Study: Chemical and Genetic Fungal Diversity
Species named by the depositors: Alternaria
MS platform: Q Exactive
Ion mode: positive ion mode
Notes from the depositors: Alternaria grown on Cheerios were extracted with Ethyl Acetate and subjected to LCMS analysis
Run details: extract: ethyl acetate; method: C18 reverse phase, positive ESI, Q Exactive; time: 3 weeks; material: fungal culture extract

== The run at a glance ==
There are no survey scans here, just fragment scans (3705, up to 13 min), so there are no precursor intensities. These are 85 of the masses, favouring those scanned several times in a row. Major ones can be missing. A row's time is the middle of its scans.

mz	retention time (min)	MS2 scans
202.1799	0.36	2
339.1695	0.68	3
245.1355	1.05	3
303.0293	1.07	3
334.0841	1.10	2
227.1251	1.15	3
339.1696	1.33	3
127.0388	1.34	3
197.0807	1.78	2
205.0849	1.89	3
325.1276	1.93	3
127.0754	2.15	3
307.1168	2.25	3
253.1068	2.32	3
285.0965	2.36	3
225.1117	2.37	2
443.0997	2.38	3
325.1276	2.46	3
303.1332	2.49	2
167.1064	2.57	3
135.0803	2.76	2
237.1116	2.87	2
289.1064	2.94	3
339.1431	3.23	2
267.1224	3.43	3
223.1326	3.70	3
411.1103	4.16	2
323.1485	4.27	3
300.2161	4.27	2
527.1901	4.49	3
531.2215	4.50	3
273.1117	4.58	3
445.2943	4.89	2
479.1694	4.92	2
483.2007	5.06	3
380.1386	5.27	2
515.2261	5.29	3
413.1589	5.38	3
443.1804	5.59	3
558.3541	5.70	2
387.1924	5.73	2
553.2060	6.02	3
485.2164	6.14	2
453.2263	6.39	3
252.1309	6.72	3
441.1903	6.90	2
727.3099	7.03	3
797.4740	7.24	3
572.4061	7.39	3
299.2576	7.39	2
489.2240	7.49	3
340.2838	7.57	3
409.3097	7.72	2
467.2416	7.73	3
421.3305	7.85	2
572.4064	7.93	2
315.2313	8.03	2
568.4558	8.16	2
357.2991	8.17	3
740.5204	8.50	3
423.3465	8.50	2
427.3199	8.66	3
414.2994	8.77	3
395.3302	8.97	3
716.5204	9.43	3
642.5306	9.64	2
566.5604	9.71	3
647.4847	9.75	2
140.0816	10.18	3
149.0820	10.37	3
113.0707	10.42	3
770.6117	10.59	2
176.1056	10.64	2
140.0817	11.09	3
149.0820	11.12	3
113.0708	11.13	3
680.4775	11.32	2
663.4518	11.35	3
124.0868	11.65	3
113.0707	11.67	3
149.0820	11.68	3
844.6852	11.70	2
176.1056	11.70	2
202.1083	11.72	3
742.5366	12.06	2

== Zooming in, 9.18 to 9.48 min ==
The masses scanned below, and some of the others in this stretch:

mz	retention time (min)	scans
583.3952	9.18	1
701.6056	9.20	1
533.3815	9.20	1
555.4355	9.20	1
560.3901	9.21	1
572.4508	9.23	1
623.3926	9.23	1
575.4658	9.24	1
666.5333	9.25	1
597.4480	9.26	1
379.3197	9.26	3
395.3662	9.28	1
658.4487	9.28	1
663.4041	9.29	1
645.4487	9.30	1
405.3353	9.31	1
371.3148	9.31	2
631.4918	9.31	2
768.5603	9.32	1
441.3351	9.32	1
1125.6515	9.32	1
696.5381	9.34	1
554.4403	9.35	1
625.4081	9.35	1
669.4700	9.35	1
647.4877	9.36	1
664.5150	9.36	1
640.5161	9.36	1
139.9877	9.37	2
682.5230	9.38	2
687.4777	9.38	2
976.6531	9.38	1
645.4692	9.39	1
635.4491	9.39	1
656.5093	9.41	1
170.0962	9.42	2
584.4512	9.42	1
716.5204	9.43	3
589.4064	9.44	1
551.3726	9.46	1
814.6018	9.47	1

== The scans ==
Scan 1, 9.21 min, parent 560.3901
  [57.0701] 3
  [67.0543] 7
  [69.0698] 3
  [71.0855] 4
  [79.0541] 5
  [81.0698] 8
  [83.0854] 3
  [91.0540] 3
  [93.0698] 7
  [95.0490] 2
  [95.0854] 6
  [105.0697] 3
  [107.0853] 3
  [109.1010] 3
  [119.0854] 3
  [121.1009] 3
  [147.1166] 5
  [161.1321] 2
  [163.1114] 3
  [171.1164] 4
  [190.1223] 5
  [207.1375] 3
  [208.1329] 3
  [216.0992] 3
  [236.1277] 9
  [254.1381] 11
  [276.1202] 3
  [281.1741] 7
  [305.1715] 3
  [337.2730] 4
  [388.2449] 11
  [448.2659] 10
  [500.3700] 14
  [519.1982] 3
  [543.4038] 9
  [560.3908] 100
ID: Likely formula C31H55NO6 ([M+Na]+, ion C31H55NNaO6+). A better scan would help confirm this. (p = 0.76).
Fragment ions: 57.0701 C4H9+; 67.0543 C5H7+; 69.0698 C5H9+; 71.0855 C5H11+; 79.0541 C6H7+; 81.0698 C6H9+; 83.0854 C6H11+; 91.0540 C7H7+; 93.0698 C7H9+; 95.0490 C6H7O+; 95.0854 C7H11+; 105.0697 C8H9+; 107.0853 C8H11+; 109.1010 C8H13+; 119.0854 C9H11+; 121.1009 C9H13+; 147.1166 C11H15+; 161.1321 C12H17+; 163.1114 C11H15O+; 171.1164 C13H15+; 190.1223 C12H16NO+; 207.1375 C13H19O2+; 208.1329 C12H18NO2+; 216.0992 C11H15NNaO2+; 236.1277 C13H18NO3+; 254.1381 C13H20NO4+; 276.1202 C13H19NNaO4+; 281.1741 C16H25O4+; 305.1715 C16H26NaO4+; 337.2730 C21H37O3+; 388.2449 C21H35NNaO4+; 448.2659 C23H39NNaO6+; 500.3700 C29H51NNaO4+ loss of C2H4O2; 560.3908 precursor

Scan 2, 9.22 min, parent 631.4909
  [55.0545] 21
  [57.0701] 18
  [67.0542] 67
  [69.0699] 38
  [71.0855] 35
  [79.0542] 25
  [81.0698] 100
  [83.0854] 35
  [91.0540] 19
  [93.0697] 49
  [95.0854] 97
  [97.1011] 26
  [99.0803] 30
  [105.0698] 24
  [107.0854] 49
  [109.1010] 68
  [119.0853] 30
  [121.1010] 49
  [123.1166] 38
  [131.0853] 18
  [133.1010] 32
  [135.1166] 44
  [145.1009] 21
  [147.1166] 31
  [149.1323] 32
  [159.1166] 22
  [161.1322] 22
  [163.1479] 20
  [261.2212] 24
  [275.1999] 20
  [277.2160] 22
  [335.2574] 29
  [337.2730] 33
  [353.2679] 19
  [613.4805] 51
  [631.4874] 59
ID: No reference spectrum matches. Ranked ion formulas (unconfirmed): C39H67O6+, score 0.89. Top candidate: [M+H]+ of C39H66O6. Under C39H67O6+: fragment formulas: 613.4805 C39H65O5+, 353.2679 C21H37O4+, 337.2730 C21H37O3+, 335.2574 C21H35O3+, 277.2160 C18H29O2+, 275.1999 C18H27O2+, 261.2212 C18H29O+, 163.1479 C12H19+, 161.1322 C12H17+, 159.1166 C12H15+, 149.1323 C11H17+, 147.1166 C11H15+, 145.1009 C11H13+, 135.1166 C10H15+, 133.1010 C10H13+, 131.0853 C10H11+, 123.1166 C9H15+, 121.1010 C9H13+, 119.0853 C9H11+, 109.1010 C8H13+, 107.0854 C8H11+, 105.0698 C8H9+, 99.0803 C6H11O+, 97.1011 C7H13+, 95.0854 C7H11+, 93.0697 C7H9+, 91.0540 C7H7+, 83.0854 C6H11+, 81.0698 C6H9+, 79.0542 C6H7+, 71.0855 C5H11+, 69.0699 C5H9+, 67.0542 C5H7+, 57.0701 C4H9+, 55.0545 C4H7+. Losses from the precursor: H2O to 613.4805.

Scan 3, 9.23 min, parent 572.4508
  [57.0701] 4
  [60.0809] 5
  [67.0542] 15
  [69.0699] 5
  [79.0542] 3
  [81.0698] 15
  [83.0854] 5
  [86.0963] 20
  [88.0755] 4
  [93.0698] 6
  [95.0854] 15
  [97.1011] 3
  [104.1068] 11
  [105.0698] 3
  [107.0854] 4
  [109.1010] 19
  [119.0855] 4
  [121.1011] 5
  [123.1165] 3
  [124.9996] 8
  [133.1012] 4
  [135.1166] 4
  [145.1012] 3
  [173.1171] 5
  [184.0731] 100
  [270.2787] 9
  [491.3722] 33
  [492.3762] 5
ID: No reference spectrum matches. Formula: undetermined. Fragments with one fitting formula: 173.1171 C9H17O3+, 109.1010 C8H13+, 104.1068 C5H14NO+, 95.0854 C7H11+, 93.0698 C7H9+, 86.0963 C5H12N+, 83.0854 C6H11+, 81.0698 C6H9+, 69.0699 C5H9+, 67.0542 C5H7+.

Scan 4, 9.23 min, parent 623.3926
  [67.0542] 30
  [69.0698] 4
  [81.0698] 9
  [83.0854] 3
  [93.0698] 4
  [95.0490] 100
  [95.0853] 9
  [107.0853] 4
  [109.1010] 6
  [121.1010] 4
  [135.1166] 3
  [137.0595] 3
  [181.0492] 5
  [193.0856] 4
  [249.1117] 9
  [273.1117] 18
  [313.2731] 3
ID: Tentative composition C38H55O7+. (p = 0.77).
Fragment ions: 67.0542 C5H7+; 69.0698 C5H9+; 81.0698 C6H9+; 93.0698 C7H9+; 95.0490 C6H7O+; 95.0853 C7H11+; 109.1010 C8H13+; 121.1010 C9H13+; 181.0492 C9H9O4+; 249.1117 C14H17O4+; 273.1117 C16H17O4+

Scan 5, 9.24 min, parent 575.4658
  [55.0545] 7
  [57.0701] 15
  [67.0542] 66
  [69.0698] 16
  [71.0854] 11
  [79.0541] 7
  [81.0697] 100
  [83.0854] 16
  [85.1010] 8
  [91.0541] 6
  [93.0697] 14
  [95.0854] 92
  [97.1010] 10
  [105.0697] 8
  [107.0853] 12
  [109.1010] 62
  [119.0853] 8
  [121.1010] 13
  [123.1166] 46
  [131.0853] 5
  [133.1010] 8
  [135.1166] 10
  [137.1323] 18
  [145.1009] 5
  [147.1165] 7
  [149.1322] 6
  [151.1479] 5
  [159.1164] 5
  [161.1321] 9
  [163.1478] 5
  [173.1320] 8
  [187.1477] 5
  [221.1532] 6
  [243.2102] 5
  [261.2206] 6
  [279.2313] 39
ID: Tentative composition C36H63O5+. (p = 0.86).
Fragment ions: 55.0545 C4H7+; 57.0701 C4H9+; 67.0542 C5H7+; 69.0698 C5H9+; 71.0854 C5H11+; 79.0541 C6H7+; 81.0697 C6H9+; 83.0854 C6H11+; 85.1010 C6H13+; 91.0541 C7H7+; 93.0697 C7H9+; 95.0854 C7H11+; 97.1010 C7H13+; 105.0697 C8H9+; 107.0853 C8H11+; 109.1010 C8H13+; 119.0853 C9H11+; 121.1010 C9H13+; 123.1166 C9H15+; 131.0853 C10H11+; 133.1010 C10H13+; 135.1166 C10H15+; 137.1323 C10H17+; 145.1009 C11H13+; 147.1165 C11H15+; 149.1322 C11H17+; 151.1479 C11H19+; 159.1164 C12H15+; 161.1321 C12H17+; 163.1478 C12H19+; 173.1320 C13H17+; 187.1477 C14H19+; 221.1532 C14H21O2+; 243.2102 C18H27+; 261.2206 C18H29O+; 279.2313 C18H31O2+

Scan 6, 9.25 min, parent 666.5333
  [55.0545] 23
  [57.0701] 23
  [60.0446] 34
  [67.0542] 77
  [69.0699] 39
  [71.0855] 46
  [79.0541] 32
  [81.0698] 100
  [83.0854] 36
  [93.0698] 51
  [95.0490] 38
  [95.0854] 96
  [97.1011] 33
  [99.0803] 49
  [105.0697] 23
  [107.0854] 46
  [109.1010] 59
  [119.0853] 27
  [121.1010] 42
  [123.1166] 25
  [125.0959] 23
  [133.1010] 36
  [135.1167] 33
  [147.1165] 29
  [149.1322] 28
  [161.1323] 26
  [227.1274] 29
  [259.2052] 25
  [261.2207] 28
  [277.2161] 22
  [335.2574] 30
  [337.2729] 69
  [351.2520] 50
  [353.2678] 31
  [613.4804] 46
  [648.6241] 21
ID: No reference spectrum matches. Ranked ion formulas (unconfirmed): C36H76NO7S+, score 0.08. Fragments with one fitting formula: 161.1323 C12H17+, 149.1322 C11H17+, 147.1165 C11H15+, 135.1167 C10H15+, 133.1010 C10H13+, 125.0959 C8H13O+, 123.1166 C9H15+, 121.1010 C9H13+, 119.0853 C9H11+, 109.1010 C8H13+, 107.0854 C8H11+, 105.0697 C8H9+, 99.0803 C6H11O+, 97.1011 C7H13+, 95.0854 C7H11+, 95.0490 C6H7O+, 93.0698 C7H9+, 83.0854 C6H11+, 81.0698 C6H9+, 79.0541 C6H7+, 71.0855 C5H11+, 69.0699 C5H9+, 67.0542 C5H7+, 60.0446 C2H6NO+, 57.0701 C4H9+, 55.0545 C4H7+.

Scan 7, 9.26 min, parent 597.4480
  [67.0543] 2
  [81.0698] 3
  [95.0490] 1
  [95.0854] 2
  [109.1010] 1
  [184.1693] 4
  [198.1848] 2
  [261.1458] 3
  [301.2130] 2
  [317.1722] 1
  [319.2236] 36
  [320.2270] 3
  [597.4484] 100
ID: Tentative composition C36H62NaO5+. (p = 0.66).
Possible structures for C36H62O5 [M+Na]+ (probability): CCC=CCC=CCC(O)CCCCCCCCC(=O)OC(CC=CCC=CCC)CCCCCCCCC(=O)O (0.09); CCCCCC1OC1CC=CCCCCCCCC(=O)OC(=O)CCCCCCCC=CCC1OC1CCCCC (in silico) (0.07); CCC=CCCC(O)CC=CCCCCCCCC(=O)OC(CC=CCCCCCCCC(=O)O)CCC=CCC (0.03); something else (0.81)
Fragment ions: 67.0543 C5H7+; 81.0698 C6H9+; 95.0854 C7H11+; 261.1458 C14H22NaO3+; 301.2130 C18H30NaO2+; 319.2236 C18H32NaO3+; 597.4484 precursor

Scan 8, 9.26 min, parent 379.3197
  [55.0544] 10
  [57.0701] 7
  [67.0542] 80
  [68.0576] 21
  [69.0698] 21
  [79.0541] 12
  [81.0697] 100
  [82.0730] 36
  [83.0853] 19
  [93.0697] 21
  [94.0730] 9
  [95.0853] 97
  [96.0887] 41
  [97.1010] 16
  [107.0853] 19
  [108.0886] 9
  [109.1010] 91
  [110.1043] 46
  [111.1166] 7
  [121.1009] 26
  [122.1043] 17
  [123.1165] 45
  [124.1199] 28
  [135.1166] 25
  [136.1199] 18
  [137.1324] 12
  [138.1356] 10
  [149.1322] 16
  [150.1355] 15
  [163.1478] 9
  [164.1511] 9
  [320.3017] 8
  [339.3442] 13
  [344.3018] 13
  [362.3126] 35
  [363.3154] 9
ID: Composition C24H43O3+; not identified further. (p = 0.98).
Fragment ions: 55.0544 C4H7+; 57.0701 C4H9+; 67.0542 C5H7+; 69.0698 C5H9+; 79.0541 C6H7+; 81.0697 C6H9+; 83.0853 C6H11+; 93.0697 C7H9+; 95.0853 C7H11+; 97.1010 C7H13+; 107.0853 C8H11+; 109.1010 C8H13+; 111.1166 C8H15+; 121.1009 C9H13+; 123.1165 C9H15+; 135.1166 C10H15+; 137.1324 C10H17+; 149.1322 C11H17+; 163.1478 C12H19+

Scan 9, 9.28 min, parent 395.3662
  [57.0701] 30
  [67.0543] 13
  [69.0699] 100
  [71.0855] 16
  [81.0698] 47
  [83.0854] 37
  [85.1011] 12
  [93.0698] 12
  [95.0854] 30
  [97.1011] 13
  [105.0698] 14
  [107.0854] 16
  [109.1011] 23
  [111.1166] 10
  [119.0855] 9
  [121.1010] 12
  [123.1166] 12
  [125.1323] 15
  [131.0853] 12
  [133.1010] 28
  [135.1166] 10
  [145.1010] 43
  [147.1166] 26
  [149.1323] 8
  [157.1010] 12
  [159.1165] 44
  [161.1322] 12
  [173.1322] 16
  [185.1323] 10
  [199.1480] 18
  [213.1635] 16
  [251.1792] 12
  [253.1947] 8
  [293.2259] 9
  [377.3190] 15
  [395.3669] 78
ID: Likely formula C29H50O2 ([M+H-2H2O]+, ion C29H47+). (p = 0.85). Likely class: Steroids and steroid derivatives.
Fragment ions: 57.0701 C4H9+; 67.0543 C5H7+; 69.0699 C5H9+; 71.0855 C5H11+; 81.0698 C6H9+; 83.0854 C6H11+; 85.1011 C6H13+; 93.0698 C7H9+; 95.0854 C7H11+; 97.1011 C7H13+; 105.0698 C8H9+; 107.0854 C8H11+; 109.1011 C8H13+; 111.1166 C8H15+; 119.0855 C9H11+; 121.1010 C9H13+; 123.1166 C9H15+; 125.1323 C9H17+; 131.0853 C10H11+; 133.1010 C10H13+; 135.1166 C10H15+; 145.1010 C11H13+; 147.1166 C11H15+; 149.1323 C11H17+; 157.1010 C12H13+; 159.1165 C12H15+; 161.1322 C12H17+; 173.1322 C13H17+; 185.1323 C14H17+; 199.1480 C15H19+; 213.1635 C16H21+; 253.1947 C19H25+; 395.3669 precursor

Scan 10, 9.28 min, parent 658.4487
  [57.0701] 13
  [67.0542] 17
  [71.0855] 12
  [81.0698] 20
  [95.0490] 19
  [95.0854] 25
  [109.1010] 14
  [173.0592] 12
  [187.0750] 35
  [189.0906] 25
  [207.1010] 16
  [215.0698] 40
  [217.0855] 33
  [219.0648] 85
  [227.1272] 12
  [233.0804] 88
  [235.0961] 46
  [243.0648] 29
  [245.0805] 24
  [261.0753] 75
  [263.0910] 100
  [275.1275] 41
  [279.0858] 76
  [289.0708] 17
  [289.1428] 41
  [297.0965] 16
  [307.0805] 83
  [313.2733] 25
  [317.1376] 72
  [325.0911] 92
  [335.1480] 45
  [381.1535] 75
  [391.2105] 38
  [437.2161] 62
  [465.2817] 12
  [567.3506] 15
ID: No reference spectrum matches. Formula: undetermined. Fragments with one fitting formula: 109.1010 C8H13+, 95.0854 C7H11+, 95.0490 C6H7O+, 81.0698 C6H9+, 71.0855 C5H11+, 67.0542 C5H7+, 57.0701 C4H9+.

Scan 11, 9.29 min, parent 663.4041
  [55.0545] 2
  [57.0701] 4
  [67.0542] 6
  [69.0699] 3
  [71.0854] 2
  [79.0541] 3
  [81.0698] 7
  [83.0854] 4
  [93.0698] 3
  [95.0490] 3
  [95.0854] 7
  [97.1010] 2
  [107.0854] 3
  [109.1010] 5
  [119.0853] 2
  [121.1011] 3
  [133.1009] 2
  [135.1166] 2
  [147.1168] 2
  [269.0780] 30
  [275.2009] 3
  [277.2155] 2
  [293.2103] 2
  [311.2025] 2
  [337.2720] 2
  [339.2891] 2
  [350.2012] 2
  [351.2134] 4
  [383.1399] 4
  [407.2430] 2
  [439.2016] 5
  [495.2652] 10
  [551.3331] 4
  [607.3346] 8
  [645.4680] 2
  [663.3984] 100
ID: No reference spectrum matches. Formula: undetermined. Fragments with one fitting formula: 147.1168 C11H15+, 135.1166 C10H15+, 133.1009 C10H13+, 121.1011 C9H13+, 119.0853 C9H11+, 109.1010 C8H13+, 107.0854 C8H11+, 97.1010 C7H13+, 95.0854 C7H11+, 95.0490 C6H7O+, 93.0698 C7H9+, 83.0854 C6H11+, 81.0698 C6H9+, 79.0541 C6H7+, 71.0854 C5H11+, 69.0699 C5H9+, 67.0542 C5H7+, 57.0701 C4H9+, 55.0545 C4H7+.

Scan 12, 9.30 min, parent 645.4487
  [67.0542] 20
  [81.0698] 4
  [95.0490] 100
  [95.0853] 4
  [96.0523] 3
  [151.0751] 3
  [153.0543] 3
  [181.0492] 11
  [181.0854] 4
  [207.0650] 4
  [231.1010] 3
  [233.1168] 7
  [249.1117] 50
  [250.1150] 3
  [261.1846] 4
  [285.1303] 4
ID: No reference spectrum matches. Ranked ion formulas (unconfirmed): C42H61O5+, score 0.15. Fragments with one fitting formula: 95.0490 C6H7O+, 67.0542 C5H7+.

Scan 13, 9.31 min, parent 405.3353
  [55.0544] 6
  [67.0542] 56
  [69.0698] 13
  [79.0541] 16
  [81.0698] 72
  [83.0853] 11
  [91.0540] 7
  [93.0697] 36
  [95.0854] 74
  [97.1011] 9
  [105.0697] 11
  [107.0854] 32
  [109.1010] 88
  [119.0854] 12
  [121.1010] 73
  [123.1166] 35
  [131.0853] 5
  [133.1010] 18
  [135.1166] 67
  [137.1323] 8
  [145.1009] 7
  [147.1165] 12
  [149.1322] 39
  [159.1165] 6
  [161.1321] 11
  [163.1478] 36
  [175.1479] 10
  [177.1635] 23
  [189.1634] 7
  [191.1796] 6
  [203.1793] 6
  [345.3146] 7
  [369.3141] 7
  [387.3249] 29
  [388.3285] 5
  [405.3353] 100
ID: The ion is best explained as C26H45O3+.
Fragment ions: 55.0544 C4H7+; 67.0542 C5H7+; 69.0698 C5H9+; 79.0541 C6H7+; 81.0698 C6H9+; 83.0853 C6H11+; 91.0540 C7H7+; 93.0697 C7H9+; 95.0854 C7H11+; 97.1011 C7H13+; 105.0697 C8H9+; 107.0854 C8H11+; 109.1010 C8H13+; 119.0854 C9H11+; 121.1010 C9H13+; 123.1166 C9H15+; 131.0853 C10H11+; 133.1010 C10H13+; 135.1166 C10H15+; 137.1323 C10H17+; 145.1009 C11H13+; 147.1165 C11H15+; 149.1322 C11H17+; 159.1165 C12H15+; 161.1321 C12H17+; 163.1478 C12H19+; 175.1479 C13H19+; 177.1635 C13H21+; 189.1634 C14H21+; 191.1796 C14H23+; 203.1793 C15H23+; 345.3146 C24H41O+ loss of C2H4O2; 369.3141 C26H41O+ loss of 2 H2O; 387.3249 C26H43O2+ loss of H2O; 405.3353 precursor

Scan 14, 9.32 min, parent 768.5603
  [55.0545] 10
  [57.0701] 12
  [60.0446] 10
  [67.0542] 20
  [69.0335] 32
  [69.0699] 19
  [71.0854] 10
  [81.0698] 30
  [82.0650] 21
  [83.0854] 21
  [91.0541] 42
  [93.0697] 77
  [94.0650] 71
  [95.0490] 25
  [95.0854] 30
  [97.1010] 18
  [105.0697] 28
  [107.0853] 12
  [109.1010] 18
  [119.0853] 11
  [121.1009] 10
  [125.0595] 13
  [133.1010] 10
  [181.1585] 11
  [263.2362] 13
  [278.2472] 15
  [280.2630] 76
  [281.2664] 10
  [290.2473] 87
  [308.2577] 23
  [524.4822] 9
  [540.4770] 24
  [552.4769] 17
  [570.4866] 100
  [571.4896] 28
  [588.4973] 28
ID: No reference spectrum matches. Formula: undetermined. Losses from the precursor: C6H12O6 to 588.4973. Fragments with one fitting formula: 133.1010 C10H13+, 125.0595 C7H9O2+, 121.1009 C9H13+, 119.0853 C9H11+, 109.1010 C8H13+, 107.0853 C8H11+, 105.0697 C8H9+, 97.1010 C7H13+, 95.0854 C7H11+, 95.0490 C6H7O+, 94.0650 C6H8N+, 93.0697 C7H9+, 91.0541 C7H7+, 83.0854 C6H11+, 82.0650 C5H8N+, 81.0698 C6H9+, 71.0854 C5H11+, 69.0699 C5H9+, 69.0335 C4H5O+, 67.0542 C5H7+, 60.0446 C2H6NO+, 57.0701 C4H9+, 55.0545 C4H7+.

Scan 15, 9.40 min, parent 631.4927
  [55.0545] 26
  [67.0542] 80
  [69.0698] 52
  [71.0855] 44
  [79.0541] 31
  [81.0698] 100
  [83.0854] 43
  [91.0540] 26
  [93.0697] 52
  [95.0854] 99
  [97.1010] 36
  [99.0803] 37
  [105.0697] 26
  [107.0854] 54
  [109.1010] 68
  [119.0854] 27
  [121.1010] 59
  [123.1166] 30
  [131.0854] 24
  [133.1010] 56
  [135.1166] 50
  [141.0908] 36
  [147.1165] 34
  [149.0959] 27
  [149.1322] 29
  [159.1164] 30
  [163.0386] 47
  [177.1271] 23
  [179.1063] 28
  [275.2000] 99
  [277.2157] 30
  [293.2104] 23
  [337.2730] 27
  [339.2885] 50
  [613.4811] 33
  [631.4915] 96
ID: Tentative composition C39H67O6+.
Fragment ions: 55.0545 C4H7+; 67.0542 C5H7+; 69.0698 C5H9+; 71.0855 C5H11+; 79.0541 C6H7+; 81.0698 C6H9+; 83.0854 C6H11+; 91.0540 C7H7+; 93.0697 C7H9+; 95.0854 C7H11+; 97.1010 C7H13+; 99.0803 C6H11O+; 105.0697 C8H9+; 107.0854 C8H11+; 109.1010 C8H13+; 119.0854 C9H11+; 121.1010 C9H13+; 123.1166 C9H15+; 131.0854 C10H11+; 133.1010 C10H13+; 135.1166 C10H15+; 141.0908 C8H13O2+; 147.1165 C11H15+; 149.0959 C10H13O+; 149.1322 C11H17+; 159.1164 C12H15+; 163.0386 C9H7O3+; 177.1271 C12H17O+; 179.1063 C11H15O2+; 275.2000 C18H27O2+; 277.2157 C18H29O2+; 293.2104 C18H29O3+; 337.2730 C21H37O3+; 339.2885 C21H39O3+; 613.4811 C39H65O5+ loss of H2O; 631.4915 precursor

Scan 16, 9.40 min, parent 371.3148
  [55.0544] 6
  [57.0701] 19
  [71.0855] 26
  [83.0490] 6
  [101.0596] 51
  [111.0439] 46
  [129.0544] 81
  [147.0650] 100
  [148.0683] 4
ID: Putatively Di(2-ethylhexyl) adipate (C22H42O4, [M+H]+): CCCCC(CC)COC(=O)CCCCC(=O)OCC(CC)CCCC. Class: Lipids and lipid-like molecules > Fatty Acyls.
Fragment ions: 55.0544 C4H7+; 57.0701 C4H9+; 71.0855 C5H11+; 101.0596 C5H9O2+; 111.0439 C6H7O2+; 129.0544 C6H9O3+; 147.0650 C6H11O4+

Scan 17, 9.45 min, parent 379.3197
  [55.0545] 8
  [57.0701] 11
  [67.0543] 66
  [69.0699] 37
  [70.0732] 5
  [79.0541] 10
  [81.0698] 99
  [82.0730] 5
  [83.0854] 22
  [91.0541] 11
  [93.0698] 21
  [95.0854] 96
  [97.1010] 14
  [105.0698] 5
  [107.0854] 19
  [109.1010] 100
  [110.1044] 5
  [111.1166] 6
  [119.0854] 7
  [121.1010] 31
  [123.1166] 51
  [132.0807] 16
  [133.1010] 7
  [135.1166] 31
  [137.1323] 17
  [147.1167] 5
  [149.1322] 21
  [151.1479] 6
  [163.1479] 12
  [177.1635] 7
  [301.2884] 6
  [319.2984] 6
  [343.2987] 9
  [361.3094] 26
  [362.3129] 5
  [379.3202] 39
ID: A weak lead: FA 24:3;O, C24H42O3, [M+H]+. (p = 0.51).
Fragment ions: 55.0545 C4H7+; 57.0701 C4H9+; 67.0543 C5H7+; 69.0699 C5H9+; 79.0541 C6H7+; 81.0698 C6H9+; 83.0854 C6H11+; 91.0541 C7H7+; 93.0698 C7H9+; 95.0854 C7H11+; 97.1010 C7H13+; 105.0698 C8H9+; 107.0854 C8H11+; 109.1010 C8H13+; 111.1166 C8H15+; 119.0854 C9H11+; 121.1010 C9H13+; 123.1166 C9H15+; 133.1010 C10H13+; 135.1166 C10H15+; 137.1323 C10H17+; 147.1167 C11H15+; 149.1322 C11H17+; 151.1479 C11H19+; 163.1479 C12H19+; 177.1635 C13H21+; 301.2884 C22H37+ loss of C2H6O3; 319.2984 C22H39O+ loss of C2H4O2; 343.2987 C24H39O+ loss of 2 H2O; 361.3094 C24H41O2+ loss of H2O; 379.3202 precursor

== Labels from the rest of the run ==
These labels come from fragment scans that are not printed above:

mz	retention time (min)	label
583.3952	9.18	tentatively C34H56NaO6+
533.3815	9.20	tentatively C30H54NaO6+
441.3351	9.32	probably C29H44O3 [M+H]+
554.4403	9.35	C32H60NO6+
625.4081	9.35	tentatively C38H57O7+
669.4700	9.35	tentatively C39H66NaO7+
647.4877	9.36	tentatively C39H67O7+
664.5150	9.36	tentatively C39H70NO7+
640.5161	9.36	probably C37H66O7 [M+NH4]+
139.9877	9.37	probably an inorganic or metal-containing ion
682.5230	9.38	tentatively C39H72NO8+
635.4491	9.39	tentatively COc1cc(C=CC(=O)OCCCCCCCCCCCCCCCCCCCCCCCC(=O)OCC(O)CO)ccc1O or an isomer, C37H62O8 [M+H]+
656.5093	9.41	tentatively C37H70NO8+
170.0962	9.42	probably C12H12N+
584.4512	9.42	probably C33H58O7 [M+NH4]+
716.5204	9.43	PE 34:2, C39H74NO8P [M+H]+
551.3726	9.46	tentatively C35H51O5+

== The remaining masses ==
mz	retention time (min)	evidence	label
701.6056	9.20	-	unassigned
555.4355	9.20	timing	probably [M+NH4]+ of the molecule that gives 560.3901 (C31H55NO6)
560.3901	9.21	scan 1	probably C31H55NO6 [M+Na]+
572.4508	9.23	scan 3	unassigned
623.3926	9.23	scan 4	tentatively C38H55O7+
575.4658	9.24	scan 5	tentatively C36H63O5+
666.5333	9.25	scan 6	unassigned
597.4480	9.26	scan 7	tentatively C36H62NaO5+
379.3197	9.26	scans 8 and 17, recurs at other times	tentatively FA 24:3;O, C24H42O3 [M+H]+ (perhaps background, or a peak's tail)
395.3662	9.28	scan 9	probably C29H50O2 [M+H-2H2O]+
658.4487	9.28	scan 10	unassigned
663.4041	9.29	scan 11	unassigned
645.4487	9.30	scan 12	unassigned
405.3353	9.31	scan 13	C26H45O3+
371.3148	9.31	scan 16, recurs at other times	putatively Di(2-ethylhexyl) adipate, C22H42O4 [M+H]+, usually a lab contaminant (perhaps background, or a peak's tail)
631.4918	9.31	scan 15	tentatively C39H67O6+
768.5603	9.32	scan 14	unassigned
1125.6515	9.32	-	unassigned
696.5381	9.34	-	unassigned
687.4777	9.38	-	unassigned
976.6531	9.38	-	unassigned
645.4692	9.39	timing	probably [M+Na]+ of the molecule that gives 640.5161 (C37H66O7)
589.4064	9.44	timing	probably [M+Na]+ of the molecule that gives 584.4512 (C33H58O7)
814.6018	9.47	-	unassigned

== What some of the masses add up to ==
- At 9.21 min, 2 masses probably come from one molecule, C31H55NO6: 560.3901 [M+Na]+ and 555.4355 [M+NH4]+.
- At 9.36 min, 2 masses probably come from one molecule, C37H66O7: 640.5161 [M+NH4]+ and 645.4692 [M+Na]+.
- At 9.42 min, 2 masses probably come from one molecule, C33H58O7: 584.4512 [M+NH4]+ and 589.4064 [M+Na]+.